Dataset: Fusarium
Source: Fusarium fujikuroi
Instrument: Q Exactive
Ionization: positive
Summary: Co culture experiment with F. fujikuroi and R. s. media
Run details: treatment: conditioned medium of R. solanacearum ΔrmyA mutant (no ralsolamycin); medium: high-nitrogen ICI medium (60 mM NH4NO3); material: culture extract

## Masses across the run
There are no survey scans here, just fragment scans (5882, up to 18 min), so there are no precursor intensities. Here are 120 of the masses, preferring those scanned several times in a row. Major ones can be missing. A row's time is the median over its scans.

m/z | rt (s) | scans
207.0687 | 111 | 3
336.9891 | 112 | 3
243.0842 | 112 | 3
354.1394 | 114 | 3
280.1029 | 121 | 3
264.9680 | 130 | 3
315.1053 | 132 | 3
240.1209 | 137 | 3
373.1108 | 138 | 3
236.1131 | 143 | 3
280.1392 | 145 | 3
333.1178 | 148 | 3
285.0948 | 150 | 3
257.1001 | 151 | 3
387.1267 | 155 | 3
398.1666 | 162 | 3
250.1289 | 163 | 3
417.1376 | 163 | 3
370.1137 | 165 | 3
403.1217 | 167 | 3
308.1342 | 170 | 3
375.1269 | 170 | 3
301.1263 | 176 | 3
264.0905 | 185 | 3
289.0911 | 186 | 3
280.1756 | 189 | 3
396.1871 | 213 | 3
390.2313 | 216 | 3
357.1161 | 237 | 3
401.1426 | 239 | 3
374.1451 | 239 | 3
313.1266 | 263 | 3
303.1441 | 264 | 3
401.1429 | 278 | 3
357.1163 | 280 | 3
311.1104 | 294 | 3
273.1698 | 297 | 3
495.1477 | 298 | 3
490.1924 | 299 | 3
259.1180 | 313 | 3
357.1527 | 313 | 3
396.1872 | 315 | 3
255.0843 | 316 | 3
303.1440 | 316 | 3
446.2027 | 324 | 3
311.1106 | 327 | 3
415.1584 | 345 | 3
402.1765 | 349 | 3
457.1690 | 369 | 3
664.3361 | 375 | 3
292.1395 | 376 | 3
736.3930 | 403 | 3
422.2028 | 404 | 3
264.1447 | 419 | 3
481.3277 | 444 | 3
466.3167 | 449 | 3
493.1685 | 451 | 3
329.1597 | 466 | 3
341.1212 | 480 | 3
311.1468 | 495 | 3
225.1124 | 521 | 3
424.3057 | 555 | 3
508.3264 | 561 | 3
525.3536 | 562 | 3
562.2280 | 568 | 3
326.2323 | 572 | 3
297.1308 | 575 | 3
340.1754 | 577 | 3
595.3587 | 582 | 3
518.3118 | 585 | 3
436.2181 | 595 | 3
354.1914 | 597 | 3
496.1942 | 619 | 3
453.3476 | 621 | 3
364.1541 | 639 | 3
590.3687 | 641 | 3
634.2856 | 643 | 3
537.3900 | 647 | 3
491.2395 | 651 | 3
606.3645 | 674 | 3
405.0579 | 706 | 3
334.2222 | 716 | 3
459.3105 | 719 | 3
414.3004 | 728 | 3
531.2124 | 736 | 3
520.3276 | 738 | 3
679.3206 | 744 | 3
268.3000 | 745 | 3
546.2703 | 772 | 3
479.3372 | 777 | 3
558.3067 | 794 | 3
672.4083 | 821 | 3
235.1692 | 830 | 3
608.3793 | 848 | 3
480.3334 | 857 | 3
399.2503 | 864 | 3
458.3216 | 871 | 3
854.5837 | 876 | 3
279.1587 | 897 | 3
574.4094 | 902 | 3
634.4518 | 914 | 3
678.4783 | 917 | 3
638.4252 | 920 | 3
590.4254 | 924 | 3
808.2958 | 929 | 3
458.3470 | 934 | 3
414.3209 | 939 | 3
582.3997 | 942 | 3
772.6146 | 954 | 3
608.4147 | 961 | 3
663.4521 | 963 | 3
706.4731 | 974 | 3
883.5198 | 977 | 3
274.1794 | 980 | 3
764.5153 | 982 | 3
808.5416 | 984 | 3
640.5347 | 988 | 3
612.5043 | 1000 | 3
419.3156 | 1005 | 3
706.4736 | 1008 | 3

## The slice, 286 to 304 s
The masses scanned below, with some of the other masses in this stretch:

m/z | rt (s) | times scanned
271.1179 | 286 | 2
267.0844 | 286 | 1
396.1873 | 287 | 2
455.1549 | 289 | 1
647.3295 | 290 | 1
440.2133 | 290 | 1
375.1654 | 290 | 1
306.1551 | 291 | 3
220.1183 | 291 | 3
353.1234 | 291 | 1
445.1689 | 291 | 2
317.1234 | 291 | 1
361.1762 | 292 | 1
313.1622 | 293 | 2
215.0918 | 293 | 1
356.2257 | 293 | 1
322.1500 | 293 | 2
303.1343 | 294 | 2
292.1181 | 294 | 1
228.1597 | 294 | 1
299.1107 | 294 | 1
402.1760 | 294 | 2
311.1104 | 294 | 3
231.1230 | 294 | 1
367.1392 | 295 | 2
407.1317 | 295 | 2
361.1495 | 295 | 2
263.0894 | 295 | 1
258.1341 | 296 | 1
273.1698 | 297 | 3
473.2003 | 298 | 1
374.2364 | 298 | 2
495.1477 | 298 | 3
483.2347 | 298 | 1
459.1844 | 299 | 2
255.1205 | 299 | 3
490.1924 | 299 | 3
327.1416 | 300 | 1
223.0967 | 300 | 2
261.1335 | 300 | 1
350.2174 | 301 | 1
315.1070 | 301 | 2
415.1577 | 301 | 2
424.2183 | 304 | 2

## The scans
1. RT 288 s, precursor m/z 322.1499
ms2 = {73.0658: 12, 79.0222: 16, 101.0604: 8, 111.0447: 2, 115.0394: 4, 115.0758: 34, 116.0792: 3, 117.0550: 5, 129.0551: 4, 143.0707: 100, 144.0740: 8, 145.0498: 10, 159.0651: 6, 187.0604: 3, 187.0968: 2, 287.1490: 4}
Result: Tentative composition C13H24NO8+. Confidence 0.55.
Annotated peaks: 159.0651: C7H11O4+; 145.0498: C6H9O4+; 117.0550: C5H9O3+; 115.0758: C6H11O2+; 101.0604: C5H9O2+; 73.0658: C4H9O+

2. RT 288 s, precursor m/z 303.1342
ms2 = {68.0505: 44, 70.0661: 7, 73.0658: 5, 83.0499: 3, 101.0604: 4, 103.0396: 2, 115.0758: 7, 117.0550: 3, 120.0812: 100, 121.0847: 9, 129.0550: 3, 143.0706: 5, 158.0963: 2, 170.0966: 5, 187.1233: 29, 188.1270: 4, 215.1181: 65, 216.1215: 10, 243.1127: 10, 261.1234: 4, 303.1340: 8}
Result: Ion C16H19N2O4+, likely [M+H]+ of C16H18N2O4; structure open. Confidence 0.99.
Annotated peaks: 303.1340: C16H19N2O4+ precursor; 261.1234: C14H17N2O3+ (C2H2O lost); 243.1127: C14H15N2O2+ (C2H4O2 lost); 215.1181: C13H15N2O+ (C3H4O3 lost); 187.1233: C12H15N2+; 170.0966: C12H12N+; 120.0812: C8H10N+; 115.0758: C6H11O2+; 73.0658: C4H9O+; 70.0661: C4H8N+; 68.0505: C4H6N+

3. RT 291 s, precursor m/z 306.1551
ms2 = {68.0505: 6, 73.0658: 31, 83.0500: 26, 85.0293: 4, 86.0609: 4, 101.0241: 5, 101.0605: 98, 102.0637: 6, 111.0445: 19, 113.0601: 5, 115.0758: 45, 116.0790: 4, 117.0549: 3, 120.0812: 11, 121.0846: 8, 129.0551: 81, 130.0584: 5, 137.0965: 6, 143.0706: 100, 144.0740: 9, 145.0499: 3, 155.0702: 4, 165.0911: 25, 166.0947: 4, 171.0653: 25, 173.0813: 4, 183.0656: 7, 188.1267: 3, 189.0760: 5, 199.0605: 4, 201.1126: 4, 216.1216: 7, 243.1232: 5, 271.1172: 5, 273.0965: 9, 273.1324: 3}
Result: Tentative composition C13H24NO7+. Confidence 0.59.
Annotated peaks: 271.1172: C13H19O6+ (H2O + NH3 lost); 243.1232: C12H19O5+ (CH5NO2 lost); 189.0760: C8H13O5+; 171.0653: C8H11O4+; 165.0911: C10H13O2+; 155.0702: C8H11O3+; 137.0965: C9H13O+; 129.0551: C6H9O3+; 115.0758: C6H11O2+; 113.0601: C6H9O2+; 111.0445: C6H7O2+; 101.0605: C5H9O2+; 101.0241: C4H5O3+; 83.0500: C5H7O+; 73.0658: C4H9O+

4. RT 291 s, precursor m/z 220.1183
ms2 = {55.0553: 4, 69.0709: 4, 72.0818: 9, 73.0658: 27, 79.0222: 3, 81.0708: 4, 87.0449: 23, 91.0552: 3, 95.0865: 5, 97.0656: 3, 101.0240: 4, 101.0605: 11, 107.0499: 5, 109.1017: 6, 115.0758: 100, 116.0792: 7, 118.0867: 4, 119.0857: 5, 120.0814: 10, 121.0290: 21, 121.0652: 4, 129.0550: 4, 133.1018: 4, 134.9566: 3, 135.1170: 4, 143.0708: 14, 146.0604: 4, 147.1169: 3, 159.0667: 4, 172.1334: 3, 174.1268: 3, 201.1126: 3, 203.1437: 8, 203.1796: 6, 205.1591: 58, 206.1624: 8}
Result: Small ions: 101.0605 C5H9O2+, 87.0449 C4H7O2+, 73.0658 C4H9O+, 72.0818 C4H10N+. No confident formula. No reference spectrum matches.

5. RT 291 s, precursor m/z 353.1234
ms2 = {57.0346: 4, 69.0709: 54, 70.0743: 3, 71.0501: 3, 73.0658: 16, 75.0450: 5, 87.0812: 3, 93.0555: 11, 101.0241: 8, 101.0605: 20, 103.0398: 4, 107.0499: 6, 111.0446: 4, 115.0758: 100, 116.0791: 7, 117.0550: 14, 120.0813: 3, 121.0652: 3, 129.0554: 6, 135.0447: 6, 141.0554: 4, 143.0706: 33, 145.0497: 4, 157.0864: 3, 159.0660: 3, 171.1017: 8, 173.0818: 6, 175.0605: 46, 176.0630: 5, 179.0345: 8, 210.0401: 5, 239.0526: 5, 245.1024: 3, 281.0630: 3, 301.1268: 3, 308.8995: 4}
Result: Tentative composition C17H21O8+. Confidence 0.56.
Annotated peaks: 179.0345: C9H7O4+; 175.0605: C7H11O5+; 173.0818: C8H13O4+; 171.1017: C9H15O3+; 145.0497: C6H9O4+; 135.0447: C8H7O2+; 129.0554: C6H9O3+; 117.0550: C5H9O3+; 115.0758: C6H11O2+; 107.0499: C7H7O+; 101.0605: C5H9O2+; 101.0241: C4H5O3+; 93.0555: C3H9O3+; 75.0450: C3H7O2+; 73.0658: C4H9O+; 69.0709: C5H9+; 57.0346: C3H5O+

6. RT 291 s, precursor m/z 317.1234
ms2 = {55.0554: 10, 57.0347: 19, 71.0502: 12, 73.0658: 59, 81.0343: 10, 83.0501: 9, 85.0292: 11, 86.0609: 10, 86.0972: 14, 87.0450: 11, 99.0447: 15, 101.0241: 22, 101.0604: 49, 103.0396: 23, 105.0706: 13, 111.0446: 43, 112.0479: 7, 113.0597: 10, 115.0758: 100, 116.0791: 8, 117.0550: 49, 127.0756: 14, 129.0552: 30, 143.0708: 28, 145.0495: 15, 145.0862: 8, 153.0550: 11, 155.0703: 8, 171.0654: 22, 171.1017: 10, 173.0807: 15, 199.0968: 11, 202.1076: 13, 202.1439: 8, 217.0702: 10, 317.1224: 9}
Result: Losses from the precursor: C6H10O4 to 171.0654. Small ions: 117.0550 C5H9O3+, 105.0706 C8H9+, 103.0396 C4H7O3+, 101.0604 C5H9O2+, 101.0241 C4H5O3+, 87.0450 C4H7O2+, 86.0972 C5H12N+, 86.0609 C4H8NO+, 85.0292 C4H5O2+, 83.0501 C5H7O+, 81.0343 C5H5O+, 73.0658 C4H9O+, 71.0502 C4H7O+, 57.0347 C3H5O+, 55.0554 C4H7+. No confident formula. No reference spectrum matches.

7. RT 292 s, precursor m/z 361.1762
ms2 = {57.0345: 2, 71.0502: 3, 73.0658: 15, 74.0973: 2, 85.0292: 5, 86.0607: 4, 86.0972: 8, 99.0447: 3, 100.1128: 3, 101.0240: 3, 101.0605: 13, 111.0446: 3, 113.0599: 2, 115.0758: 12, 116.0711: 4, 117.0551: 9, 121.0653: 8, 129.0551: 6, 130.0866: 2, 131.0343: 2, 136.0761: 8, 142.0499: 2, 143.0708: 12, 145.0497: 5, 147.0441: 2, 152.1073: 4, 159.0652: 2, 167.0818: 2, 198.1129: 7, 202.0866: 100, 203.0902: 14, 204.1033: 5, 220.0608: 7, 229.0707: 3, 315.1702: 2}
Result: Tentative composition C19H25N2O5+. Confidence 0.51.
Annotated peaks: 220.0608: C11H10NO4+; 204.1033: C12H14NO2+; 202.0866: C12H12NO2+; 198.1129: C10H16NO3+; 145.0497: C6H9O4+; 136.0761: C8H10NO+; 129.0551: C6H9O3+; 121.0653: C8H9O+; 117.0551: C5H9O3+; 115.0758: C6H11O2+; 101.0605: C5H9O2+; 86.0972: C5H12N+; 86.0607: C4H8NO+; 85.0292: C4H5O2+; 73.0658: C4H9O+

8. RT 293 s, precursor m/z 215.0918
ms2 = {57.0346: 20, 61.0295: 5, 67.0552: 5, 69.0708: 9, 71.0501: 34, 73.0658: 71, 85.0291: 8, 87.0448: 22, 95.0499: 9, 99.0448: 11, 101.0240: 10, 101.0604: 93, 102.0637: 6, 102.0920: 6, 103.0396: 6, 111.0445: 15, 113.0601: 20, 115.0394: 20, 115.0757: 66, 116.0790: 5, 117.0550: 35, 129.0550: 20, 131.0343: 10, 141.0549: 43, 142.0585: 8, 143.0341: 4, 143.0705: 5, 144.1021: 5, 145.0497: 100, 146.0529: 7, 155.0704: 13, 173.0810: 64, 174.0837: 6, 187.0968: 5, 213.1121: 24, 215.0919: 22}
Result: Tentative composition C10H15O5+. Confidence 0.83.
Annotated peaks: 215.0919: C10H15O5+ precursor; 187.0968: C9H15O4+ (CO lost); 173.0810: C8H13O4+ (C2H2O lost); 155.0704: C8H11O3+ (C2H4O2 lost); 145.0497: C6H9O4+ (C4H6O lost); 143.0341: C6H7O4+ (C4H8O lost); 141.0549: C7H9O3+ (C3H6O2 lost); 131.0343: C5H7O4+ (C5H8O lost); 129.0550: C6H9O3+ (C4H6O2 lost); 117.0550: C5H9O3+ (C5H6O2 lost); 115.0757: C6H11O2+; 115.0394: C5H7O3+; 113.0601: C6H9O2+; 111.0445: C6H7O2+; 103.0396: C4H7O3+; 101.0604: C5H9O2+; 101.0240: C4H5O3+; 99.0448: C5H7O2+; 95.0499: C6H7O+; 87.0448: C4H7O2+; 85.0291: C4H5O2+; 73.0658: C4H9O+; 71.0501: C4H7O+; 69.0708: C5H9+; 67.0552: C5H7+; 61.0295: C2H5O2+; 57.0346: C3H5O+

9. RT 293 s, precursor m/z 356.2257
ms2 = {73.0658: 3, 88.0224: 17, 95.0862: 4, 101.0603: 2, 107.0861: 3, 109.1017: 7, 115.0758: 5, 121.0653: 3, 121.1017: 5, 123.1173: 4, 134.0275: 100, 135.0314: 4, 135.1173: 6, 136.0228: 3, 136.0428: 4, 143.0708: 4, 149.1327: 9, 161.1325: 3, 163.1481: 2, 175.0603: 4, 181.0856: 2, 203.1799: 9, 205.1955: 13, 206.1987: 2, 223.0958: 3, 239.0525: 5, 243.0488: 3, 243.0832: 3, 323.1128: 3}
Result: Candidate ion formulas, none certain: C19H34NO3S+, score 0.67. Top candidate: [M+H]+ of C19H33NO3S. If C19H34NO3S+: assigned ions: 205.1955 C15H25+, 203.1799 C15H23+, 149.1327 C11H17+, 135.1173 C10H15+, 134.0275 C4H8NO2S+, 121.1017 C9H13+, 115.0758 C6H11O2+, 109.1017 C8H13+, 95.0862 C7H11+, 88.0224 C3H6NS+. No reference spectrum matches.

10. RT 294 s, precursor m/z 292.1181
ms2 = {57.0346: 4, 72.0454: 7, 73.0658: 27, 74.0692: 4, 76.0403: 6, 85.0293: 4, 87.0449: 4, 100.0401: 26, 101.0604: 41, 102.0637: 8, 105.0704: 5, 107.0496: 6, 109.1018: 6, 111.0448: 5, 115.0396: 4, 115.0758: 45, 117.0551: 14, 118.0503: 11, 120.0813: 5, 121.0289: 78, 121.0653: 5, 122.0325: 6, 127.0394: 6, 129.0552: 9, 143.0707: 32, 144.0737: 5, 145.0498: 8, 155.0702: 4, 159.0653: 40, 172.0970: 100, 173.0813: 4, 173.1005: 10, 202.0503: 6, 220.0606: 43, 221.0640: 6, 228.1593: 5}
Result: Candidate ion formulas, none certain: C15H18NO5+, score 0.81. Top candidate: [M+H]+ of C15H17NO5. If C15H18NO5+: peaks explained: 220.0606 C11H10NO4+, 202.0503 C11H8NO3+, 173.0813 C8H13O4+, 172.0970 C8H14NO3+, 159.0653 C7H11O4+, 155.0702 C8H11O3+, 145.0498 C6H9O4+, 129.0552 C6H9O3+, 127.0394 C6H7O3+, 121.0653 C8H9O+, 121.0289 C7H5O2+, 120.0813 C8H10N+, 118.0503 C4H8NO3+, 117.0551 C5H9O3+, 115.0758 C6H11O2+, 115.0396 C5H7O3+, 111.0448 C6H7O2+, 109.1018 C8H13+, 107.0496 C7H7O+, 105.0704 C8H9+, 101.0604 C5H9O2+, 100.0401 C4H6NO2+, 87.0449 C4H7O2+, 85.0293 C4H5O2+, 76.0403 C2H6NO2+, 73.0658 C4H9O+, 72.0454 C3H6NO+. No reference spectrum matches.

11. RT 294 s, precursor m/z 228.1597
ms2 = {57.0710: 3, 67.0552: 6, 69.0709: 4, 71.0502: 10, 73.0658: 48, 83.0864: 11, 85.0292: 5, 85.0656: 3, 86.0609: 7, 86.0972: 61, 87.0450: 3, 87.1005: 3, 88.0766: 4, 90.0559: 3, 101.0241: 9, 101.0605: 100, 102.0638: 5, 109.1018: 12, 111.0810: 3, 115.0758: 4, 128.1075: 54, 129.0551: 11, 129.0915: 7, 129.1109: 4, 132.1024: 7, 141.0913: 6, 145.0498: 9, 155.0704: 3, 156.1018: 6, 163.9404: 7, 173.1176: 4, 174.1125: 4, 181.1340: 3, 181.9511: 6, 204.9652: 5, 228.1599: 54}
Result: Tentative composition C12H22NO3+. The call may need more than this one scan. Confidence 0.81.
Annotated peaks: 228.1599: C12H22NO3+ precursor; 174.1125: C8H16NO3+ (C4H6 lost); 173.1176: C9H17O3+ (C3H5N lost); 156.1018: C8H14NO2+ (C4H8O lost); 141.0913: C8H13O2+ (C4H9NO lost); 132.1024: C6H14NO2+ (C6H8O lost); 129.0915: C7H13O2+ (C5H9NO lost); 129.0551: C6H9O3+ (C6H13N lost); 128.1075: C7H14NO+; 109.1018: C8H13+; 101.0605: C5H9O2+; 101.0241: C4H5O3+; 86.0972: C5H12N+; 86.0609: C4H8NO+; 85.0292: C4H5O2+; 83.0864: C6H11+; 73.0658: C4H9O+; 71.0502: C4H7O+; 69.0709: C5H9+; 67.0552: C5H7+

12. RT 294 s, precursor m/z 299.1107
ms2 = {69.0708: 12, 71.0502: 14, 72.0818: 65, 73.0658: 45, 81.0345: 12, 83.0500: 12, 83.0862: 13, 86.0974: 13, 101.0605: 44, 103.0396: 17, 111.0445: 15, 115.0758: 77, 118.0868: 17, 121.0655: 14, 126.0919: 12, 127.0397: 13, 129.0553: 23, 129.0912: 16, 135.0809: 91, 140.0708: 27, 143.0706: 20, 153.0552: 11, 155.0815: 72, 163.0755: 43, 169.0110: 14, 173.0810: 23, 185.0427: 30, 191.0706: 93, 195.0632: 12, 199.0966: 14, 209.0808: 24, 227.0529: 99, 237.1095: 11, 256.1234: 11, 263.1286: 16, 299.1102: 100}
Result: Small ions: 118.0868 C5H12NO2+, 103.0396 C4H7O3+, 101.0605 C5H9O2+, 86.0974 C5H12N+, 83.0862 C6H11+, 83.0500 C5H7O+, 81.0345 C5H5O+, 73.0658 C4H9O+, 72.0818 C4H10N+, 71.0502 C4H7O+, 69.0708 C5H9+. No confident formula. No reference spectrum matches.

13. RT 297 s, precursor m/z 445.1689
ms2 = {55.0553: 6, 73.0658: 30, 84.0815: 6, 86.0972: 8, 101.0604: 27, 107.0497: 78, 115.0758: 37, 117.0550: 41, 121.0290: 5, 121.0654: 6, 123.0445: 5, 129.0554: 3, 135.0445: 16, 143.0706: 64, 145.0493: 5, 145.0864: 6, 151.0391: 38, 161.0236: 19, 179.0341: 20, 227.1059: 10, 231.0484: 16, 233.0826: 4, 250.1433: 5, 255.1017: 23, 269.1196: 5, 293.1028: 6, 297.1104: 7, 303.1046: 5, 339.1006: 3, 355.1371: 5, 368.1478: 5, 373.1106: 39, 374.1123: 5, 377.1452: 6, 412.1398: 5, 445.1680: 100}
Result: Small ions: 117.0550 C5H9O3+, 101.0604 C5H9O2+, 86.0972 C5H12N+, 84.0815 C5H10N+, 73.0658 C4H9O+, 55.0553 C4H7+. Candidate ion formulas, none certain: C18H30NaO11+, score 0.10. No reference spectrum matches.

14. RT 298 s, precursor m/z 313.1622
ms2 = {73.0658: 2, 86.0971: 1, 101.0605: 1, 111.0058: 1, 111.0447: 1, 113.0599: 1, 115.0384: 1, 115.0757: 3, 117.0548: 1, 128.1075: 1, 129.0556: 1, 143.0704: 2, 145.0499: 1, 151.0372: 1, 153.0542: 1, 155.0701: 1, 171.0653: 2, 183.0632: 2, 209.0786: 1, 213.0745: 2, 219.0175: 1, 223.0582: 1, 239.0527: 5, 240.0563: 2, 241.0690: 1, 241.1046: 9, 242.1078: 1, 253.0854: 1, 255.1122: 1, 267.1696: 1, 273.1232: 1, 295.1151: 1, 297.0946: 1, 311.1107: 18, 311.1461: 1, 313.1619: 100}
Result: Ion C14H26NaO6+, likely [M+Na]+ of C14H26O6; structure open.

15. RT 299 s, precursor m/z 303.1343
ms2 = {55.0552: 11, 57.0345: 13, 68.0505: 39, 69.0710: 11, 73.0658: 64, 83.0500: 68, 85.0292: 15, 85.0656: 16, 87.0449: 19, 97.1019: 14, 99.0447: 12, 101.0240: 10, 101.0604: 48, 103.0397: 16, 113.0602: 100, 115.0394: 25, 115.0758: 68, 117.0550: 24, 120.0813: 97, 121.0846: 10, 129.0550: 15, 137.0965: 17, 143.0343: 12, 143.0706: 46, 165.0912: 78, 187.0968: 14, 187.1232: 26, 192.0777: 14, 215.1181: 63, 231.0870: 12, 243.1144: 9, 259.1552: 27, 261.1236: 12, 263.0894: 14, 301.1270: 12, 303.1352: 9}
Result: Ion C16H19N2O4+, likely [M+H]+ of C16H18N2O4; structure open. This scan alone may not settle the call. Confidence 0.84.
Annotated peaks: 303.1352: C16H19N2O4+ precursor; 261.1236: C14H17N2O3+ (C2H2O lost); 243.1144: C14H15N2O2+ (C2H4O2 lost); 215.1181: C13H15N2O+ (C3H4O3 lost); 192.0777: C11H12O3+•; 187.1232: C12H15N2+; 187.0968: C9H15O4+; 165.0912: C10H13O2+; 143.0343: C6H7O4+; 137.0965: C9H13O+; 129.0550: C6H9O3+; 120.0813: C8H10N+; 117.0550: C5H9O3+; 115.0758: C6H11O2+; 115.0394: C5H7O3+; 113.0602: C6H9O2+; 103.0397: C4H7O3+; 101.0604: C5H9O2+; 101.0240: C4H5O3+; 99.0447: C5H7O2+; 97.1019: C7H13+; 87.0449: C4H7O2+; 85.0656: C5H9O+; 85.0292: C4H5O2+; 83.0500: C5H7O+; 73.0658: C4H9O+; 69.0710: C5H9+; 68.0505: C4H6N+; 57.0345: C3H5O+; 55.0552: C4H7+

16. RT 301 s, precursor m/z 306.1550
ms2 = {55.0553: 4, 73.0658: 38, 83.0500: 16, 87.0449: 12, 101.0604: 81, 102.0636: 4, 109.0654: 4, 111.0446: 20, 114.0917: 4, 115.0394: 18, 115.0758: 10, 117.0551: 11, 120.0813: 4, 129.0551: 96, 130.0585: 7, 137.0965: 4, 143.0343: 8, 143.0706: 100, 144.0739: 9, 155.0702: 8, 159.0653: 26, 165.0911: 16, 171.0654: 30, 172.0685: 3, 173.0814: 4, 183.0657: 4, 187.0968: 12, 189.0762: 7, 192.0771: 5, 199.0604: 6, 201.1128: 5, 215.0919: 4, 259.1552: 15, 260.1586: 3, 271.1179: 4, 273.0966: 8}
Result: Tentative composition C13H24NO7+. Confidence 0.59.
Annotated peaks: 271.1179: C13H19O6+ (H2O + NH3 lost); 201.1128: C10H17O4+; 189.0762: C8H13O5+; 187.0968: C9H15O4+; 173.0814: C8H13O4+; 171.0654: C8H11O4+; 165.0911: C10H13O2+; 159.0653: C7H11O4+; 155.0702: C8H11O3+; 143.0343: C6H7O4+; 129.0551: C6H9O3+; 117.0551: C5H9O3+; 115.0758: C6H11O2+; 115.0394: C5H7O3+; 111.0446: C6H7O2+; 109.0654: C7H9O+; 101.0604: C5H9O2+; 87.0449: C4H7O2+; 83.0500: C5H7O+; 73.0658: C4H9O+

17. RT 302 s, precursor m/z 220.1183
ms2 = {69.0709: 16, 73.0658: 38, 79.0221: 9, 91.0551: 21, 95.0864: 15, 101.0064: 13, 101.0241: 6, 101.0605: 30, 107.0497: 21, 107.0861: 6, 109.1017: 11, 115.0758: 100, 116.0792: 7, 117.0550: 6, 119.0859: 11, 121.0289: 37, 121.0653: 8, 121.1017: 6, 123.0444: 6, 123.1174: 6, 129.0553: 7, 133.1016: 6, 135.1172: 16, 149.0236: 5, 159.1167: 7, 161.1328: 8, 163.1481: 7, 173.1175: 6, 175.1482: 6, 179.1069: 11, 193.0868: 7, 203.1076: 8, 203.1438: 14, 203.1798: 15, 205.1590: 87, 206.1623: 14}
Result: Small ions: 117.0550 C5H9O3+, 101.0605 C5H9O2+, 101.0241 C4H5O3+, 95.0864 C7H11+, 91.0551 C7H7+, 73.0658 C4H9O+, 69.0709 C5H9+. No confident formula. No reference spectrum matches.

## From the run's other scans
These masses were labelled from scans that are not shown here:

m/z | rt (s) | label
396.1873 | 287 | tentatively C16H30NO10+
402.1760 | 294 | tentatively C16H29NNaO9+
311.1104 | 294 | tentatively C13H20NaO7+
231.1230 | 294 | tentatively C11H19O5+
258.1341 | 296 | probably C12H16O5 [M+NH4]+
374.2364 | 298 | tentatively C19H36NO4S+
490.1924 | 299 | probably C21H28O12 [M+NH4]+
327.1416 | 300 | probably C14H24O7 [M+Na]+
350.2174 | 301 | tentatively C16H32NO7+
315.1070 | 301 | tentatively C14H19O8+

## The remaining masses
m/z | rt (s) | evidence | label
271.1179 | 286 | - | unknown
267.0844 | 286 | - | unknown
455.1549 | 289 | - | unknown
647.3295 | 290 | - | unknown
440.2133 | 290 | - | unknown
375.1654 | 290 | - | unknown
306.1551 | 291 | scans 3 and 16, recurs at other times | tentatively C13H24NO7+ (perhaps background, or a peak's tail)
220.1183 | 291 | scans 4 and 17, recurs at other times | unknown (perhaps background, or a peak's tail)
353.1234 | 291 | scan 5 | tentatively C17H21O8+
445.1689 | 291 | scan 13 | unknown
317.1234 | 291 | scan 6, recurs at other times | unknown (perhaps background, or a peak's tail)
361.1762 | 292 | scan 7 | tentatively C19H25N2O5+
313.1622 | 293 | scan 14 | probably C14H26O6 [M+Na]+
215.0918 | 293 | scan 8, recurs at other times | tentatively C10H15O5+ (perhaps background, or a peak's tail)
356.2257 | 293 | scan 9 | unknown
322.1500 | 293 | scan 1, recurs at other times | tentatively C13H24NO8+ (perhaps background, or a peak's tail)
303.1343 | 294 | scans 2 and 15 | probably C16H18N2O4 [M+H]+
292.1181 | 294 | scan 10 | unknown
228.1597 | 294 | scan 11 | tentatively C12H22NO3+
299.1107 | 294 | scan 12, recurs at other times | unknown (perhaps background, or a peak's tail)
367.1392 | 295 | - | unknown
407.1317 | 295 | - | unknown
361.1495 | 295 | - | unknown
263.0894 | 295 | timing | probably [M+Na]+ of the molecule that gives 258.1341 (C12H16O5)
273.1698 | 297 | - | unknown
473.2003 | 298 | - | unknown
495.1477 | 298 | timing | probably [M+Na]+ of the molecule that gives 490.1924 (C21H28O12)
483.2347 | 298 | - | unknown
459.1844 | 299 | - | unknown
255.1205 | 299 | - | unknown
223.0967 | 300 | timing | probably [M+H-H2O]+ of the molecule that gives 258.1341 (C12H16O5)
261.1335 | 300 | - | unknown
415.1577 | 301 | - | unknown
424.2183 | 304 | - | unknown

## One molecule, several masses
- At 296 s, 3 masses probably come from one molecule, C12H16O5: 258.1341 [M+NH4]+, 263.0894 [M+Na]+ and 223.0967 [M+H-H2O]+.
- At 299 s, 2 masses probably come from one molecule, C21H28O12: 490.1924 [M+NH4]+ and 495.1477 [M+Na]+.